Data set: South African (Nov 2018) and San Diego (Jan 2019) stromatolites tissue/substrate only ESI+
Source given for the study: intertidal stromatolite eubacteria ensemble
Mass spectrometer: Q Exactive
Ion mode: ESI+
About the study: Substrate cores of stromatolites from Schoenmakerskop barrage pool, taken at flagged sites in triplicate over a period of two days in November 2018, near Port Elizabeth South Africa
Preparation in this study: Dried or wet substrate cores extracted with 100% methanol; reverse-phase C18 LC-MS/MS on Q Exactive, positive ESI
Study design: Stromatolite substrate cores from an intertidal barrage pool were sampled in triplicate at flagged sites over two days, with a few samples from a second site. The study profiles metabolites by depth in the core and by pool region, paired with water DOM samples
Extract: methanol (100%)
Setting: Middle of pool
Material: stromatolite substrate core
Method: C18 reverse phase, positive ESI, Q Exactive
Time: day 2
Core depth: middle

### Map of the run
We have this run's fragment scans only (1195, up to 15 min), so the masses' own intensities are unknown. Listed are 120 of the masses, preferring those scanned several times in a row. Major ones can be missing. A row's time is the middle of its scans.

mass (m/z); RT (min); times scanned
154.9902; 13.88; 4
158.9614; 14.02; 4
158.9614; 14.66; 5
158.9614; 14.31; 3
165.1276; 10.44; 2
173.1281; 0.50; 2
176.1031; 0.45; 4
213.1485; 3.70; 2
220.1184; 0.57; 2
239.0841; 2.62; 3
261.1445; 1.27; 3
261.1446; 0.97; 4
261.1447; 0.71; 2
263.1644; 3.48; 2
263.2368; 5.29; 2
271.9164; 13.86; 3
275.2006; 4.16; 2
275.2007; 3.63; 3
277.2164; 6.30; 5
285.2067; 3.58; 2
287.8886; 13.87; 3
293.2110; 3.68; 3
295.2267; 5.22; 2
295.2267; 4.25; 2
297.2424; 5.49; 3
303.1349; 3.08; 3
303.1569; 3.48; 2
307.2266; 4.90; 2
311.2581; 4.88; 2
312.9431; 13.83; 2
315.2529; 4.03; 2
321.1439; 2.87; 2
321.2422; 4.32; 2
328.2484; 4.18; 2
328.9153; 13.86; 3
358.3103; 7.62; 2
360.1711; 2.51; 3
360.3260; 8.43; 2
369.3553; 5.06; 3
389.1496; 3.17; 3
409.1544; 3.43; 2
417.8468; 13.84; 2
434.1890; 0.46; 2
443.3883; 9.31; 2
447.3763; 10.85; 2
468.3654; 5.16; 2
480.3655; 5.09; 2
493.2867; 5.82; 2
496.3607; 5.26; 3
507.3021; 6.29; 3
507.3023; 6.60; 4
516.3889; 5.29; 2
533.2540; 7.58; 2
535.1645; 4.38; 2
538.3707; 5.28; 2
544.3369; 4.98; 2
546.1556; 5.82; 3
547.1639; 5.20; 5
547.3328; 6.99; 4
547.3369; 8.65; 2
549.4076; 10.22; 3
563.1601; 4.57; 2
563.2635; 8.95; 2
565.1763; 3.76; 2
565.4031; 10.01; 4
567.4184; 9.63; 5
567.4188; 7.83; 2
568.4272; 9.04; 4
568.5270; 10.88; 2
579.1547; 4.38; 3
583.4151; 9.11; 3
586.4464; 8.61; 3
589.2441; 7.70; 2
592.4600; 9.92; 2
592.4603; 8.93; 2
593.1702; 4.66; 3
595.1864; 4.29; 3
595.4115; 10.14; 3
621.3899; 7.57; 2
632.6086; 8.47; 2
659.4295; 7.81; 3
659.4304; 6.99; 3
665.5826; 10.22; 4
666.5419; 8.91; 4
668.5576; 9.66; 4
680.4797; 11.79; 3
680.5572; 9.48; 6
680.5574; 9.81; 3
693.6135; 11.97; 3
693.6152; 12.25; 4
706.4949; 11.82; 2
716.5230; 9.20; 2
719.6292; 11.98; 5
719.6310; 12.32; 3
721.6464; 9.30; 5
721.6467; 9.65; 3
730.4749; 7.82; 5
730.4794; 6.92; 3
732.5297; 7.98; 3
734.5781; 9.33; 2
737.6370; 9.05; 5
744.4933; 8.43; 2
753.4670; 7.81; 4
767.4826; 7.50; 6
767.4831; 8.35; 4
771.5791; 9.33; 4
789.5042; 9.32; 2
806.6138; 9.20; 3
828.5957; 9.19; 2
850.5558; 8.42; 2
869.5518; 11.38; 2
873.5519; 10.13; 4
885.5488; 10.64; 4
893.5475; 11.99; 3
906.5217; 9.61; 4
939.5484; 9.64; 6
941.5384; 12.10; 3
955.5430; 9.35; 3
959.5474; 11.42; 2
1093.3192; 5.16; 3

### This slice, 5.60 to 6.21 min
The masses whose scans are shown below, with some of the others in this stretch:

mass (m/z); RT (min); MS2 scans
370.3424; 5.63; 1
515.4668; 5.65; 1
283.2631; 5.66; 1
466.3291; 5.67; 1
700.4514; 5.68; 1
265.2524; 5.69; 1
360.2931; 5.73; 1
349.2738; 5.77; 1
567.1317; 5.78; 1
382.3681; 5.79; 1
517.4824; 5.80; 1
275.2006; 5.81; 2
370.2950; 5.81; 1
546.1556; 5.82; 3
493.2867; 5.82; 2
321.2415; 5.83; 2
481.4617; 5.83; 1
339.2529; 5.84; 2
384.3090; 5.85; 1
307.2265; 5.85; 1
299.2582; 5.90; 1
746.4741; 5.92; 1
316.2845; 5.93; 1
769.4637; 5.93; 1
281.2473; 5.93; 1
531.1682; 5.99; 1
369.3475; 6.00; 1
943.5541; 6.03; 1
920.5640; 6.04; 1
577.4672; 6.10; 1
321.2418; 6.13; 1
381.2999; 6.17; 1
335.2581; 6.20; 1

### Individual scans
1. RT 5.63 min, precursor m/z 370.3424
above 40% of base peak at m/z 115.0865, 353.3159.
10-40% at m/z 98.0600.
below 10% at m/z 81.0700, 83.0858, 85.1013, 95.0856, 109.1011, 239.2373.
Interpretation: Likely formula C21H43N3O2 ([M+H]+, ion C21H44N3O2+). Estimated probability 0.94. Class: Carboximidic acids and derivatives.
Possible structures for C21H43N3O2 [M+H]+ (probability):
  CCCCCCCCCCCCCCCC(=O)NCCCCNC(N)=O (in silico): 0.18
  none of these: 0.82
Peak assignments:
  353.3159 C21H41N2O2+ loss of NH3
  115.0865 C5H11N2O+
  98.0600 C5H8NO+
  95.0856 C7H11+
  85.1013 C6H13+

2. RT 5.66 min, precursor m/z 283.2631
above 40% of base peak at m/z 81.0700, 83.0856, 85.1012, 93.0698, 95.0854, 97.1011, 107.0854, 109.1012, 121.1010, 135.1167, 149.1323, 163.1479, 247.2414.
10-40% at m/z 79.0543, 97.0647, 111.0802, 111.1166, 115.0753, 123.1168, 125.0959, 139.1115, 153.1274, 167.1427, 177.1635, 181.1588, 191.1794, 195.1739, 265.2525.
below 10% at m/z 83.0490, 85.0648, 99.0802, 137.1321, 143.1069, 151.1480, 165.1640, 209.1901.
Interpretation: Ion formula C18H35O2+; adduct and structure open. Estimated probability 1.00.
Peak assignments:
  265.2525 C18H33O+ loss of H2O
  247.2414 C18H31+ loss of 2 H2O
  209.1901 C14H25O+ loss of C4H10O
  195.1739 C13H23O+ loss of C5H12O
  181.1588 C12H21O+
  167.1427 C11H19O+
  165.1640 C12H21+
  153.1274 C10H17O+
  151.1480 C11H19+
  149.1323 C11H17+
  143.1069 C8H15O2+
  139.1115 C9H15O+
  137.1321 C10H17+
  135.1167 C10H15+
  125.0959 C8H13O+
  123.1168 C9H15+
  121.1010 C9H13+
  115.0753 C6H11O2+
  111.1166 C8H15+
  111.0802 C7H11O+
  109.1012 C8H13+
  107.0854 C8H11+
  99.0802 C6H11O+
  97.1011 C7H13+
  97.0647 C6H9O+
  95.0854 C7H11+
  93.0698 C7H9+
  85.1012 C6H13+
  85.0648 C5H9O+
  83.0856 C6H11+
  83.0490 C5H7O+
  81.0700 C6H9+
  79.0543 C6H7+

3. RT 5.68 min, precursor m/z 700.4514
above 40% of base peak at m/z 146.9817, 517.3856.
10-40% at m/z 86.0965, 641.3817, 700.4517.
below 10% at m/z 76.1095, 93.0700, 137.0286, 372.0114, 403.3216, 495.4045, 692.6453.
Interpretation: Probably PC 27:1;O, C35H68NO9P, as [M+Na]+. Estimated probability 0.84.
Peak assignments:
  700.4517 precursor
  517.3856 C30H54NaO5+
  495.4045 C30H55O5+
  403.3216 C26H43O3+
  146.9817 C2H5NaO4P+
  93.0700 C7H9+
  86.0965 C5H12N+

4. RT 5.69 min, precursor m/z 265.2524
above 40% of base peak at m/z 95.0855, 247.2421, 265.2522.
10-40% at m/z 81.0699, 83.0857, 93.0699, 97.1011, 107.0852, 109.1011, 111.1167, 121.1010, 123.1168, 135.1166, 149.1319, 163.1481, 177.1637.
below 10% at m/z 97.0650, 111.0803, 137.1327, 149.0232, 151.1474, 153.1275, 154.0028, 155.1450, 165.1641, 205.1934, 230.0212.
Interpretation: Ion formula C18H33O+; adduct and structure open. Estimated probability 1.00. Class: Fatty Acyls.
Peak assignments:
  265.2522 precursor
  247.2421 C18H31+ loss of H2O
  177.1637 C13H21+ loss of C5H12O
  165.1641 C12H21+
  163.1481 C12H19+
  153.1275 C10H17O+
  151.1474 C11H19+
  149.1319 C11H17+
  137.1327 C10H17+
  135.1166 C10H15+
  123.1168 C9H15+
  121.1010 C9H13+
  111.1167 C8H15+
  111.0803 C7H11O+
  109.1011 C8H13+
  107.0852 C8H11+
  97.1011 C7H13+
  97.0650 C6H9O+
  95.0855 C7H11+
  93.0699 C7H9+
  83.0857 C6H11+
  81.0699 C6H9+

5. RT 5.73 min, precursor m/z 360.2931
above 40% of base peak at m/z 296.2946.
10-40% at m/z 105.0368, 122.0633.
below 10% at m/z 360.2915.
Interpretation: Likely formula C20H41NO2S ([M+H]+, ion C20H42NO2S+). Estimated probability 0.97.
Possible structures for C20H41NO2S [M+H]+ (probability):
  CCCCCCCCCCCCCCCC(=O)NCCCS(C)=O (in silico): 0.15
  none of these: 0.85
Peak assignments:
  360.2915 precursor
  296.2946 C19H38NO+ loss of CH4OS
  122.0633 C4H12NOS+
  105.0368 C4H9OS+

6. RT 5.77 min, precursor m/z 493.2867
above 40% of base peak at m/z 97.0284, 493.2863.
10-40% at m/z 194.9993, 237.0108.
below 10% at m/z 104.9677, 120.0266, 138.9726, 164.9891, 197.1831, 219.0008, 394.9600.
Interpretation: By mass alone: 97.0284 C5H5O2+. Tentative formulas, best first: C21H41N4O9+ 0.10.

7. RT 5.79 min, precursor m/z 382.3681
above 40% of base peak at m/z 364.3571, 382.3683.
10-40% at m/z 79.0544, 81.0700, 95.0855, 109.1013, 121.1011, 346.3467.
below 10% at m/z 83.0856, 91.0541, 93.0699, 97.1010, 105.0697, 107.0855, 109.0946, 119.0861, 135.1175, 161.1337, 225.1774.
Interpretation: Likely formula C24H47NO2 ([M+H]+, ion C24H48NO2+). Estimated probability 0.86. Class: Fatty Acyls.
Peak assignments:
  382.3683 precursor
  364.3571 C24H46NO+ loss of H2O
  346.3467 C24H44N+ loss of 2 H2O
  135.1175 C10H15+
  121.1011 C9H13+
  109.1013 C8H13+
  107.0855 C8H11+
  97.1010 C7H13+
  95.0855 C7H11+
  93.0699 C7H9+
  91.0541 C7H7+
  83.0856 C6H11+
  81.0700 C6H9+
  79.0544 C6H7+

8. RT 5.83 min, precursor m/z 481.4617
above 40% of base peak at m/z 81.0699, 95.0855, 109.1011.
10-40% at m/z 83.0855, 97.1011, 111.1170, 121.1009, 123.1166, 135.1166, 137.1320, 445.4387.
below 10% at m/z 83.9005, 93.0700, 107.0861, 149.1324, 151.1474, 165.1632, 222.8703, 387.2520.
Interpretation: Ion formula C31H61O3+; adduct and structure open. Estimated probability 0.99.
Possible structures (probability):
  19,27-dimethyl-28-oxononacosanoic acid, CC(=O)C(C)CCCCCCCC(C)CCCCCCCCCCCCCCCCCC(=O)O as [M+H]+: 0.06
  cyclohentriacontane-1,1,2,2-tetrol, OC1(O)CCCCCCCCCCCCCCCCCCCCCCCCCCCCCC1(O)O as [M+H-H2O]+: 0.04
  none of these: 0.90
Peak assignments:
  445.4387 C31H57O+ loss of 2 H2O
  165.1632 C12H21+
  151.1474 C11H19+
  149.1324 C11H17+
  137.1320 C10H17+
  135.1166 C10H15+
  123.1166 C9H15+
  121.1009 C9H13+
  111.1170 C8H15+
  109.1011 C8H13+
  107.0861 C8H11+
  97.1011 C7H13+
  95.0855 C7H11+
  93.0700 C7H9+
  83.0855 C6H11+
  81.0699 C6H9+

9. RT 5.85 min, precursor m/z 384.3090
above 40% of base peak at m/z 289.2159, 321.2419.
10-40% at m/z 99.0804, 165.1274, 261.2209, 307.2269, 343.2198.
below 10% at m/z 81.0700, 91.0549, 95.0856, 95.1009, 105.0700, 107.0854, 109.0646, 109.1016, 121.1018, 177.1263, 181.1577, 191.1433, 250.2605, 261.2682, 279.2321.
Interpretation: Likely formula C22H38O4 ([M+NH4]+, ion C22H42NO4+). Estimated probability 0.95.
Peak assignments:
  321.2419 C20H33O3+
  307.2269 C19H31O3+
  289.2159 C19H29O2+
  279.2321 C18H31O2+
  191.1433 C13H19O+
  181.1577 C12H21O+
  165.1274 C11H17O+
  109.0646 C7H9O+
  107.0854 C8H11+
  99.0804 C6H11O+
  95.0856 C7H11+
  81.0700 C6H9+

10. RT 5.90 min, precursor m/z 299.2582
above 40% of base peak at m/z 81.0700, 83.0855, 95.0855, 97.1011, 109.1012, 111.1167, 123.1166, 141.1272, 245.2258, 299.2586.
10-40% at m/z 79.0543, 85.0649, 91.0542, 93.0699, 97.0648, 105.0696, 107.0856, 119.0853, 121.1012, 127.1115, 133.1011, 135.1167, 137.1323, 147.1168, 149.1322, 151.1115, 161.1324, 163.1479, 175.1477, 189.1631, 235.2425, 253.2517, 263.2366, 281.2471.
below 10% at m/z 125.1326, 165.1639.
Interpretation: Level 3: related to FA 18:2, with +H2O (+18.0106 Da). Ion formula C18H35O3+. Likely change: water added: a hydrated form, or a less dehydrated ion of the same compound. The link is tentative.
Peak assignments:
  299.2586 precursor
  281.2471 C18H33O2+ loss of H2O
  263.2366 C18H31O+ loss of 2 H2O
  245.2258 C18H29+ loss of 3 H2O
  165.1639 C12H21+
  163.1479 C12H19+
  161.1324 C12H17+
  151.1115 C10H15O+
  149.1322 C11H17+
  147.1168 C11H15+
  141.1272 C9H17O+
  137.1323 C10H17+
  135.1167 C10H15+
  133.1011 C10H13+
  127.1115 C8H15O+
  125.1326 C9H17+
  123.1166 C9H15+
  121.1012 C9H13+
  119.0853 C9H11+
  111.1167 C8H15+
  109.1012 C8H13+
  107.0856 C8H11+
  105.0696 C8H9+
  97.1011 C7H13+
  97.0648 C6H9O+
  95.0855 C7H11+
  93.0699 C7H9+
  91.0542 C7H7+
  85.0649 C5H9O+
  83.0855 C6H11+
  81.0700 C6H9+

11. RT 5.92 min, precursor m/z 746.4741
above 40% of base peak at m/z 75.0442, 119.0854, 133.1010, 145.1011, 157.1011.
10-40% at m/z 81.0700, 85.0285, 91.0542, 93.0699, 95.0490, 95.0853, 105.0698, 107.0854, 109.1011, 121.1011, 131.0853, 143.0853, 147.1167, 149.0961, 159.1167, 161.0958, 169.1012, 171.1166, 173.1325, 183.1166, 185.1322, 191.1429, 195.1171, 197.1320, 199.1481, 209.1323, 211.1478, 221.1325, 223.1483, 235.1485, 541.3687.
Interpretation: By mass alone: 173.1325 C13H17+, 171.1166 C13H15+, 169.1012 C13H13+, 159.1167 C12H15+, 157.1011 C12H13+, 149.0961 C10H13O+, 147.1167 C11H15+, 145.1011 C11H13+, 143.0853 C11H11+, 133.1010 C10H13+, 131.0853 C10H11+, 121.1011 C9H13+, 119.0854 C9H11+, 109.1011 C8H13+, 107.0854 C8H11+, 105.0698 C8H9+, 95.0853 C7H11+, 95.0490 C6H7O+, 93.0699 C7H9+, 91.0542 C7H7+, 85.0285 C4H5O2+, 81.0700 C6H9+, 75.0442 C3H7O2+. Tentative formulas, best first: C42H69NO8P+ 0.23.

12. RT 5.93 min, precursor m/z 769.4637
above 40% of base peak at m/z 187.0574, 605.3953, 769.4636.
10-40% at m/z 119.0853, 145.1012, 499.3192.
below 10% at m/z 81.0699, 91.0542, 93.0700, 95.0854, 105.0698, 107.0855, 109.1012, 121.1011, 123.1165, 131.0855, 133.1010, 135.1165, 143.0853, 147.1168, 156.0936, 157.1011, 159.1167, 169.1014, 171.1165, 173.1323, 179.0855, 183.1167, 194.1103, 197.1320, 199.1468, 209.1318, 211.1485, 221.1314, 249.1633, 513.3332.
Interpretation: Likely formula C46H66O8 ([M+Na]+, ion C46H66NaO8+). Estimated probability 0.88. Class: Prenol lipids.
Peak assignments:
  769.4636 precursor
  605.3953 C40H54NaO3+
  513.3332 C33H46NaO3+
  209.1318 C16H17+
  197.1320 C15H17+
  187.0574 C6H12NaO5+
  183.1167 C14H15+
  173.1323 C13H17+
  171.1165 C13H15+
  159.1167 C12H15+
  157.1011 C12H13+
  145.1012 C11H13+
  143.0853 C11H11+
  133.1010 C10H13+
  131.0855 C10H11+
  121.1011 C9H13+
  119.0853 C9H11+
  109.1012 C8H13+
  107.0855 C8H11+
  105.0698 C8H9+
  93.0700 C7H9+
  81.0699 C6H9+

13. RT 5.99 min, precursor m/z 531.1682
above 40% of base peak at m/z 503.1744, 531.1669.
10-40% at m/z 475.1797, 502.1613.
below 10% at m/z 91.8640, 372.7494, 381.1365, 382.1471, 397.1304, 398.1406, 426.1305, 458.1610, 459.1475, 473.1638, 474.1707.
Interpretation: Neutral losses: CO to 503.1744. Tentative formulas, best first: C21H32NaO14+ 0.54. Top candidate: [M+Na]+ of C21H32O14. Assuming C21H32NaO14+: peaks explained: 503.1744 C20H32NaO13+, 459.1475 C18H28NaO12+, 397.1304 C13H26NaO12+, 381.1365 C13H26NaO11+.

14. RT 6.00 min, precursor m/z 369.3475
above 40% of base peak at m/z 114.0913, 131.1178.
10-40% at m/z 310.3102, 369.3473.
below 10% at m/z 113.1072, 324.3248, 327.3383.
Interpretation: Tentatively CCCCCCCCCCCCCCCC(=O)NCCCCNC(C)=O or a related isomer (C22H44N2O2, [M+H]+). This structure is predicted, not taken from a compound database. Estimated probability 0.79. Class: Carboximidic acids and derivatives.
Peak assignments:
  369.3473 precursor
  310.3102 C20H40NO+ loss of C2H5NO
  131.1178 C6H15N2O+
  114.0913 C6H12NO+
  113.1072 C6H13N2+

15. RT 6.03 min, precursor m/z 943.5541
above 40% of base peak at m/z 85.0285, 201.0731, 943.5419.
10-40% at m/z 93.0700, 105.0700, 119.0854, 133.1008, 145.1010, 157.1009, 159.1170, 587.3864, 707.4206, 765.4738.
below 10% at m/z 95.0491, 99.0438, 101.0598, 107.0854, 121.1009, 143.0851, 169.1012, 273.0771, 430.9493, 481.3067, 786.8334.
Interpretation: Likely formula C27H40O6 ([2M+Na]+, ion C54H80NaO12+). Another ion of the same compound would help confirm this. Estimated probability 0.83.
Peak assignments:
  765.4738 C40H70NaO12+
  587.3864 C40H52NaO2+
  481.3067 C32H42NaO2+
  201.0731 C7H14NaO5+
  169.1012 C13H13+
  159.1170 C12H15+
  157.1009 C12H13+
  145.1010 C11H13+
  143.0851 C11H11+
  133.1008 C10H13+
  121.1009 C9H13+
  119.0854 C9H11+
  107.0854 C8H11+
  105.0700 C8H9+
  101.0598 C5H9O2+
  99.0438 C5H7O2+
  95.0491 C6H7O+
  93.0700 C7H9+
  85.0285 C4H5O2+

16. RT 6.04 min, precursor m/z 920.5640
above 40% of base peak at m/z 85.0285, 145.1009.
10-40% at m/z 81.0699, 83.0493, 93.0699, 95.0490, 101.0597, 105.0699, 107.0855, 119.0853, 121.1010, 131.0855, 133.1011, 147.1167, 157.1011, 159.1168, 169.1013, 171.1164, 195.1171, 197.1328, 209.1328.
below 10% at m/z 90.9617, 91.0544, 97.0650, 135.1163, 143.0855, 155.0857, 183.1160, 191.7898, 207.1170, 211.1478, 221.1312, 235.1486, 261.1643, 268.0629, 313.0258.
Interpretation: By mass alone: 171.1164 C13H15+, 169.1013 C13H13+, 159.1168 C12H15+, 157.1011 C12H13+, 155.0857 C12H11+, 147.1167 C11H15+, 145.1009 C11H13+, 143.0855 C11H11+, 135.1163 C10H15+, 133.1011 C10H13+, 131.0855 C10H11+, 121.1010 C9H13+, 119.0853 C9H11+, 107.0855 C8H11+, 105.0699 C8H9+, 101.0597 C5H9O2+, 97.0650 C6H9O+, 95.0490 C6H7O+, 93.0699 C7H9+, 91.0544 C7H7+, 85.0285 C4H5O2+, 83.0493 C5H7O+, 81.0699 C6H9+.

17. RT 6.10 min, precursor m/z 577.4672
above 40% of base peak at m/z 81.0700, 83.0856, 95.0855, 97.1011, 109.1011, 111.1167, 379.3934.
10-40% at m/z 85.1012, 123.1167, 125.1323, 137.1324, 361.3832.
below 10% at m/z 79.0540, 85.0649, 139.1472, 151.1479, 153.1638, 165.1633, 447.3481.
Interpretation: Likely CC(O)CCCCCCCCCCCCCCCCCCCCCC(O)CCOC1OC(CO)C(O)C(O)C1O or a close isomer (C32H64O8, [M+H]+). Estimated probability 0.77. Class: Fatty Acyls.
Peak assignments:
  379.3934 C26H51O+
  165.1633 C12H21+
  151.1479 C11H19+
  139.1472 C10H19+
  137.1324 C10H17+
  125.1323 C9H17+
  123.1167 C9H15+
  111.1167 C8H15+
  109.1011 C8H13+
  97.1011 C7H13+
  95.0855 C7H11+
  85.1012 C6H13+
  85.0649 C5H9O+
  83.0856 C6H11+
  81.0700 C6H9+

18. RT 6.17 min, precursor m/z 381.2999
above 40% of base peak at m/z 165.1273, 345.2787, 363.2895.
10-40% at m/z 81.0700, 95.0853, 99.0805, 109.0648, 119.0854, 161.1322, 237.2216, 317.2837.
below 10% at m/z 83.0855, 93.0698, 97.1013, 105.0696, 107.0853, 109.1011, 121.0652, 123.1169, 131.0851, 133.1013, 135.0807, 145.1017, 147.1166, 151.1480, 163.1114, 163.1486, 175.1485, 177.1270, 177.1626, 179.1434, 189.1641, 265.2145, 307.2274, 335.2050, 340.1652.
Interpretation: Ion formula C23H41O4+; adduct and structure open. Estimated probability 0.99.
Peak assignments:
  363.2895 C23H39O3+ loss of H2O
  345.2787 C23H37O2+ loss of 2 H2O
  317.2837 C22H37O+ loss of CH2O2 + H2O
  307.2274 C19H31O3+ loss of C4H10O
  237.2216 C16H29O+
  189.1641 C14H21+
  179.1434 C12H19O+
  177.1270 C12H17O+
  175.1485 C13H19+
  165.1273 C11H17O+
  163.1114 C11H15O+
  161.1322 C12H17+
  151.1480 C11H19+
  147.1166 C11H15+
  145.1017 C11H13+
  135.0807 C9H11O+
  133.1013 C10H13+
  131.0851 C10H11+
  123.1169 C9H15+
  121.0652 C8H9O+
  119.0854 C9H11+
  109.1011 C8H13+
  109.0648 C7H9O+
  107.0853 C8H11+
  105.0696 C8H9+
  99.0805 C6H11O+
  95.0853 C7H11+
  93.0698 C7H9+
  83.0855 C6H11+
  81.0700 C6H9+

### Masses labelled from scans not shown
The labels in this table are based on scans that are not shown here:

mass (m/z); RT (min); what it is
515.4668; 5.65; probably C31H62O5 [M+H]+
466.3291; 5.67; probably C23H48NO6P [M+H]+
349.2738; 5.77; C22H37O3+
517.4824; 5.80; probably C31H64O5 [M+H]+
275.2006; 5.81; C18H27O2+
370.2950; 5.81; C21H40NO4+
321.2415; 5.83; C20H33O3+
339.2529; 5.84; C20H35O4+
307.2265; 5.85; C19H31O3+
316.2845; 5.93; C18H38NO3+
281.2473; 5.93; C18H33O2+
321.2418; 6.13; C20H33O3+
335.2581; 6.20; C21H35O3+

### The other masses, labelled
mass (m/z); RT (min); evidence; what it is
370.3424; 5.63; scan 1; probably C21H43N3O2 [M+H]+
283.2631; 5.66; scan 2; C18H35O2+
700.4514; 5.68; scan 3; likely PC 27:1;O, C35H68NO9P [M+Na]+
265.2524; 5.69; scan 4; C18H33O+
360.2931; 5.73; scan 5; probably C20H41NO2S [M+H]+
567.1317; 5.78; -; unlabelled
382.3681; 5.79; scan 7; probably C24H47NO2 [M+H]+
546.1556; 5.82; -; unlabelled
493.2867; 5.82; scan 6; unlabelled
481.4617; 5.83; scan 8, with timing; probably [M+H-2H2O]+ of the molecule that gives 517.4824 (C31H64O5)
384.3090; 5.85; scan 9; probably C22H38O4 [M+NH4]+
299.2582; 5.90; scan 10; C18H35O3+
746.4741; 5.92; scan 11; unlabelled
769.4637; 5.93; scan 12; probably C46H66O8 [M+Na]+
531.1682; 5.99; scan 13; unlabelled
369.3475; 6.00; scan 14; tentatively CCCCCCCCCCCCCCCC(=O)NCCCCNC(C)=O or an isomer, C22H44N2O2 [M+H]+
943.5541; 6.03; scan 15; probably C27H40O6 [2M+Na]+
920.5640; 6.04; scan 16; unlabelled
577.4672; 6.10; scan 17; likely CC(O)CCCCCCCCCCCCCCCCCCCCCC(O)CCOC1OC(CO)C(O)C(O)C1O or an isomer, C32H64O8 [M+H]+
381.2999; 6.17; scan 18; C23H41O4+

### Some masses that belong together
- At 5.80 min, 2 masses probably come from one molecule, C31H64O5: 517.4824 [M+H]+ and 481.4617 [M+H-2H2O]+.